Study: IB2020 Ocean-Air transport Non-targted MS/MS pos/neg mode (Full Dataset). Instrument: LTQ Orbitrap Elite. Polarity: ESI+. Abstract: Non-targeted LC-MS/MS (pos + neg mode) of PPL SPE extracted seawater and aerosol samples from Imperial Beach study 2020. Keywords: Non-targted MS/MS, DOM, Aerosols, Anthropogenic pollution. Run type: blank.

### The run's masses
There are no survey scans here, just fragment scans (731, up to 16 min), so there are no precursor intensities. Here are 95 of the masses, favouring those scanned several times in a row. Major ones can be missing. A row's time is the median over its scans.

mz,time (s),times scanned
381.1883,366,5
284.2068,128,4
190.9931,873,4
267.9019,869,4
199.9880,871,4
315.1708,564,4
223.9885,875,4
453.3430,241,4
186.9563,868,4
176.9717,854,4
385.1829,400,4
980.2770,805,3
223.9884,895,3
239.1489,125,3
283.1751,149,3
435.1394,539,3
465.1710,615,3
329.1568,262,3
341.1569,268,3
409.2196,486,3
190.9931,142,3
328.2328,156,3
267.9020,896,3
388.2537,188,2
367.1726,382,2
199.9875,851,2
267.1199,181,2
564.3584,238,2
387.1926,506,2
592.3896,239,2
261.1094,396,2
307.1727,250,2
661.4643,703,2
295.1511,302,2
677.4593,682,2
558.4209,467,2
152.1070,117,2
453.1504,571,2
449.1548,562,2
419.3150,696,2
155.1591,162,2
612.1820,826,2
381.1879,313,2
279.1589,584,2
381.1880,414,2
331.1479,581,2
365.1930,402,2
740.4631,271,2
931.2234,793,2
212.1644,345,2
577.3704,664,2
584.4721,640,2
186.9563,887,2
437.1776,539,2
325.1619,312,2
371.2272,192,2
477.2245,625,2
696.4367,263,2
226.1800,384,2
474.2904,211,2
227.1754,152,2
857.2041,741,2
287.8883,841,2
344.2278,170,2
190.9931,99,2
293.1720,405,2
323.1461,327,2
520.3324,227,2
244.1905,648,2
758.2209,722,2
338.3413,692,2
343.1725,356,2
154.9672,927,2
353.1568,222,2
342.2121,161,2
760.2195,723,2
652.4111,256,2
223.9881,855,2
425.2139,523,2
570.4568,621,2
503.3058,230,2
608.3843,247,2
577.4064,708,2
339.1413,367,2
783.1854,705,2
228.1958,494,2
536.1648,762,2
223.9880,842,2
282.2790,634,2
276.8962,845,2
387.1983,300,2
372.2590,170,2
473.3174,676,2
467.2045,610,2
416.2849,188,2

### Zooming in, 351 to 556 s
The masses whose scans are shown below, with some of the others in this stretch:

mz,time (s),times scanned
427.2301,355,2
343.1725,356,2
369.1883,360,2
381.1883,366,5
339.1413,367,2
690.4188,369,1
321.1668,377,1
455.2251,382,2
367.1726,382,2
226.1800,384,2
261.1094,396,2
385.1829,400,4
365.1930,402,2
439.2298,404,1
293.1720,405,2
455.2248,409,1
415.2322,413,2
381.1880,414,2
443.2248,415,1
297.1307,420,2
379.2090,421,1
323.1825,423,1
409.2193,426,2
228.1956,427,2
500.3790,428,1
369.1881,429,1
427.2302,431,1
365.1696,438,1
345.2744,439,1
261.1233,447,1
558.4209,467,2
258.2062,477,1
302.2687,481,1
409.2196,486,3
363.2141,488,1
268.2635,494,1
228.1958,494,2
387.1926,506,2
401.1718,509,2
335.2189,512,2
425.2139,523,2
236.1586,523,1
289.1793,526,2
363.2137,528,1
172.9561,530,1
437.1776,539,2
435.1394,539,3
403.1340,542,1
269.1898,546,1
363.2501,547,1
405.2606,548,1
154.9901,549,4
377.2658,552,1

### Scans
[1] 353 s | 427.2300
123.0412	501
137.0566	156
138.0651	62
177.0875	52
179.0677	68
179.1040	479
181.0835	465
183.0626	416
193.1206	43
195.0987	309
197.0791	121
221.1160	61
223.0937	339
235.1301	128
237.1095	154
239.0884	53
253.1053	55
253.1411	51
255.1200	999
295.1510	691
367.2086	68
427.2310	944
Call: Likely formula C20H36O8 ([M+Na]+, ion C20H36NaO8+). Confidence 0.94.

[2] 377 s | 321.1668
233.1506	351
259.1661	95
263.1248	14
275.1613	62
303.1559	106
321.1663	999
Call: Fragment formulas: 303.1559 C16H24NaO4+, 259.1661 C15H24NaO2+, 233.1506 C13H22NaO2+. Likely formula C16H26O5 ([M+Na]+, ion C16H26NaO5+). Confidence 0.99.
Chance of each structure for C16H26O5 [M+Na]+: CC1CCC2(C)C(C)C(O)OC3OC4(C)CCC1C32OO4 (0.20); CC1CCC2C(C)C(O)OC3OC4(C)CCC1C32COO4 (0.05); CC1CCC2C(C)C(O)OC3OC4(C)CCCC1C32OO4 (0.05); not listed (0.70)

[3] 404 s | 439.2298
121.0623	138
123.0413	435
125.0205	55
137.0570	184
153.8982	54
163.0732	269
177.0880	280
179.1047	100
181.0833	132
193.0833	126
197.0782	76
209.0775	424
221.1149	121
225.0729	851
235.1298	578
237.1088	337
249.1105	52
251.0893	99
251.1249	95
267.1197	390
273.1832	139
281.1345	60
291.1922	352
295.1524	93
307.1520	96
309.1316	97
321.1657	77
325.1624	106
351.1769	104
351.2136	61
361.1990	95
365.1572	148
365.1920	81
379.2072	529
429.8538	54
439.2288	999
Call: Likely formula C21H36O8 ([M+Na]+, ion C21H36NaO8+). Confidence 0.93.

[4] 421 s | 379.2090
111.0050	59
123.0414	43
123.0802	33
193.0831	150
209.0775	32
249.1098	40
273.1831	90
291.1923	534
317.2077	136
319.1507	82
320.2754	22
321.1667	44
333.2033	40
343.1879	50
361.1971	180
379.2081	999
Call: Likely formula C19H32O6 ([M+Na]+, ion C19H32NaO6+). Confidence 0.95.
Chance of each structure for C19H32O6 [M+Na]+: CC1CCCC2(C)OC2CCOC(=O)CC(O)C(C)C(=O)C(C)C1O (0.14); CC1CCCC2OC2CCOC(=O)CC(O)C(C)(C)C(=O)C(C)C1O (0.09); Octalactin A, CC(C)C(O)CC1OC1(C)C(=O)C(C)C1CCC(C)C(O)CC(=O)O1 (0.08); CCC1OC(=O)CC(O)C(C)C(O)C(C)CC(C)C(=O)C=CC1(C)O (in silico) (0.03); not listed (0.66)

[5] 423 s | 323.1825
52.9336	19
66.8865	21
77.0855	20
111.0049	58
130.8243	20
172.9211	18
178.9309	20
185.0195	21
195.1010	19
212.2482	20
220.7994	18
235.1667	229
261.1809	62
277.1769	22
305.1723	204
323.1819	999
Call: Assigned product ions: 305.1723 C16H26NaO4+, 261.1809 C15H26NaO2+, 235.1667 C13H24NaO2+, 111.0049 C3H4NaO3+. Likely formula C16H28O5 ([M+Na]+, ion C16H28NaO5+). Confidence 0.93.

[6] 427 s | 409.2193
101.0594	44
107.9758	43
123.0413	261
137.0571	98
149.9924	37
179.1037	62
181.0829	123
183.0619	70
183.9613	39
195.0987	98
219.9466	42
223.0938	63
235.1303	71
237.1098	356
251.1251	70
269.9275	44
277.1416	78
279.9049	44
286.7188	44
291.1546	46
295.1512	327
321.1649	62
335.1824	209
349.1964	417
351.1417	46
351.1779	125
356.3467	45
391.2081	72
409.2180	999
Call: Fragments: 349.1964 C18H30NaO5+, 295.1512 C14H24NaO5+, 237.1098 C11H18NaO4+. Likely formula C20H34O7 ([M+Na]+, ion C20H34NaO7+). Confidence 0.91.

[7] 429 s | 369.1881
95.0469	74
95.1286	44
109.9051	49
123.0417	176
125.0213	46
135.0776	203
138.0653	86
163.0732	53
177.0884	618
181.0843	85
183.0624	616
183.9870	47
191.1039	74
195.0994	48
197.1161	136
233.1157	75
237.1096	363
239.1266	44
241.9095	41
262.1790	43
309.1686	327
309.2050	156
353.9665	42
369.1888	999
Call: Fragment formulas: 309.1686 C17H25O5+, 237.1096 C11H18NaO4+, 183.0624 C7H12NaO4+, 177.0884 C9H14NaO2+, 135.0776 C7H12NaO+, 123.0417 C5H8NaO2+. Likely formula C17H30O7 ([M+Na]+, ion C17H30NaO7+). Confidence 0.91.

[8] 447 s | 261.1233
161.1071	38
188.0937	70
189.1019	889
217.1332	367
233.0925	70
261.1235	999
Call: Assigned ions: 217.1332 C13H17N2O+, 189.1019 C11H13N2O+, 161.1071 C10H13N2+. Likely formula C14H16N2O3 ([M+H]+, ion C14H17N2O3+). Confidence 0.94. Likely class: Azoles.

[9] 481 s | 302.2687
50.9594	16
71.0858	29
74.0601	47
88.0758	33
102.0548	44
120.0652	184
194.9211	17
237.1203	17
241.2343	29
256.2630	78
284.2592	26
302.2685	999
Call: Fragment formulas: 256.2630 C16H34NO+, 120.0652 C4H10NO3+, 74.0601 C3H8NO+. Likely formula C17H35NO3 ([M+H]+, ion C17H36NO3+). Confidence 0.95. Likely class: Carboxylic acids and derivatives.

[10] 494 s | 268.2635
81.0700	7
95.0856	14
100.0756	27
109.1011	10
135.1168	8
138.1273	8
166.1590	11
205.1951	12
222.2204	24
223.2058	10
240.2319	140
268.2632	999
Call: Fragments: 240.2319 C15H30NO+, 222.2204 C15H28N+, 100.0756 C5H10NO+, 95.0856 C7H11+. Ion formula C17H34NO+; adduct and structure open. Confidence 0.98.

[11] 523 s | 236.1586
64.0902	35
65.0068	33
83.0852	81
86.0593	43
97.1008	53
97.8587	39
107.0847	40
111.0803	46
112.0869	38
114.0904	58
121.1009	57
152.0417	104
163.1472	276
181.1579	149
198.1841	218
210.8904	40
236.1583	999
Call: Ion formula probably C12H25ClNO+. What was isolated is the M+2 isotope of that ion.

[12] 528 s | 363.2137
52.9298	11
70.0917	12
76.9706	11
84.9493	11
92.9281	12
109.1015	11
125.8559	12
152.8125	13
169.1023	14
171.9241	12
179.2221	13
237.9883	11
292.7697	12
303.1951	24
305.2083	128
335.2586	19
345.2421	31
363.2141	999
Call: Peaks explained: 305.2083 C17H30NaO3+, 303.1951 C19H27O3+. Ion formula probably C19H32NaO5+. Confidence 0.61.
Chance of each structure for C19H32O5 [M+Na]+: 3alpha-hydroxy-3,5-dihydromonacolin L acid, CC1CCC2C(=CC(O)C(C)C2CCC(O)CC(O)CC(=O)O)C1 (0.32); not listed (0.68)

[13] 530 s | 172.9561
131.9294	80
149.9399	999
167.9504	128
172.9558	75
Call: Reads as inorganic or metal-containing ion. Confidence 0.80.

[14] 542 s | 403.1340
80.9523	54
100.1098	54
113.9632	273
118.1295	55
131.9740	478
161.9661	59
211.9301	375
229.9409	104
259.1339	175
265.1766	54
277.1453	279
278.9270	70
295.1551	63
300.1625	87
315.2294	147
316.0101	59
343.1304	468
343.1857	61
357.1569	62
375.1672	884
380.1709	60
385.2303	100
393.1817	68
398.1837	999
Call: Likely iron adduct ion: FeC16H31N2O4S+. Confidence 0.68.

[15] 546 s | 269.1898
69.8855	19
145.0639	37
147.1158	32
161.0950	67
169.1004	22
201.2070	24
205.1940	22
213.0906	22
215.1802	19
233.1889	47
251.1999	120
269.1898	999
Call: Ion formula C19H25O+; adduct and structure open. Another ion of the same compound would help confirm this.

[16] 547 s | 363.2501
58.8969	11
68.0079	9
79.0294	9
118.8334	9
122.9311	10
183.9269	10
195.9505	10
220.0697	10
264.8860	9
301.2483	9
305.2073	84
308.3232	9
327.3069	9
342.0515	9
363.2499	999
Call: Fragments: 305.2073 C17H30NaO3+, 301.2483 C19H34NaO+. Ion formula C20H36NaO4+; adduct and structure open.

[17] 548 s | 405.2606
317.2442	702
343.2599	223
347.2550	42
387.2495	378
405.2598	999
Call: Peaks explained: 387.2495 C22H36NaO4+, 343.2599 C21H36NaO2+, 317.2442 C19H34NaO2+. Likely formula C22H38O5 ([M+Na]+, ion C22H38NaO5+). Confidence 0.97.

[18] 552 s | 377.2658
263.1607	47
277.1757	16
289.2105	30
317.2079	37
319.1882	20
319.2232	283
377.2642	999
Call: Likely formula C21H38O4 ([M+Na]+, ion C21H38NaO4+). Confidence 0.86.

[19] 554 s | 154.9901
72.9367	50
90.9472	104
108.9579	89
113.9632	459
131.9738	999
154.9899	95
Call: Reads as inorganic or metal-containing ion. Confidence 0.80.

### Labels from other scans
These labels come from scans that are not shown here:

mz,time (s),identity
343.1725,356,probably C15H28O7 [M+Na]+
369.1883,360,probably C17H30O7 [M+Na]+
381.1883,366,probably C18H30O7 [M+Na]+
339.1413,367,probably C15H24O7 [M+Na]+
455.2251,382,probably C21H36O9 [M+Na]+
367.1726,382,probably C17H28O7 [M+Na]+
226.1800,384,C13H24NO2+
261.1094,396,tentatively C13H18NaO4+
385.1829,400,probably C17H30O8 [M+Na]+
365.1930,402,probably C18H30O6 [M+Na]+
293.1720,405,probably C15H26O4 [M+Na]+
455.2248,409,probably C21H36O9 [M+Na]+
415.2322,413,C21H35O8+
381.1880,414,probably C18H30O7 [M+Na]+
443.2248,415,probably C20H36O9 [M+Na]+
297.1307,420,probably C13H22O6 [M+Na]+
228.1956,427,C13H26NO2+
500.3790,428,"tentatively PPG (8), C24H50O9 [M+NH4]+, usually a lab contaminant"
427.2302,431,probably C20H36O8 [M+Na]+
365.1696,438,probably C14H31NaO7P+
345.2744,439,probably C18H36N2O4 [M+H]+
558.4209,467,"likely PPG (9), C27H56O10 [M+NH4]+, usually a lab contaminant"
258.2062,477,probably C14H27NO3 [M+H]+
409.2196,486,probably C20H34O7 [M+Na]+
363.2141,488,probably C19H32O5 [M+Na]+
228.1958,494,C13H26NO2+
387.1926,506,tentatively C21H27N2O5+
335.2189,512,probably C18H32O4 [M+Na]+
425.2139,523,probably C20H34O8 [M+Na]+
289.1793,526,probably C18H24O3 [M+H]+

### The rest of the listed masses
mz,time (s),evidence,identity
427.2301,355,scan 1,probably C20H36O8 [M+Na]+
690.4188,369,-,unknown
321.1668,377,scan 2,probably C16H26O5 [M+Na]+
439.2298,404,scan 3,probably C21H36O8 [M+Na]+
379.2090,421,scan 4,probably C19H32O6 [M+Na]+
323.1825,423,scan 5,probably C16H28O5 [M+Na]+
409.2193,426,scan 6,probably C20H34O7 [M+Na]+
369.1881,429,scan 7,probably C17H30O7 [M+Na]+
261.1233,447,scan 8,probably C14H16N2O3 [M+H]+
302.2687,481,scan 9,probably C17H35NO3 [M+H]+
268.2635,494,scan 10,C17H34NO+
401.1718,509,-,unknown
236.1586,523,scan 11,perhaps an isotope peak of C12H25ClNO+
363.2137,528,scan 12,tentatively C19H32NaO5+
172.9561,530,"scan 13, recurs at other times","probably an inorganic or metal-containing ion (perhaps background, or a peak's tail)"
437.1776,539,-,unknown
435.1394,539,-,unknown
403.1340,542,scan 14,probably an iron adduct ion
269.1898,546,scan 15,probably C19H25O+
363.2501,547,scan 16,probably C20H36NaO4+
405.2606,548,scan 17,probably C22H38O5 [M+Na]+
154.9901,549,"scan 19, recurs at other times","probably an inorganic or metal-containing ion (perhaps background, or a peak's tail)"
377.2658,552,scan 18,probably C21H38O4 [M+Na]+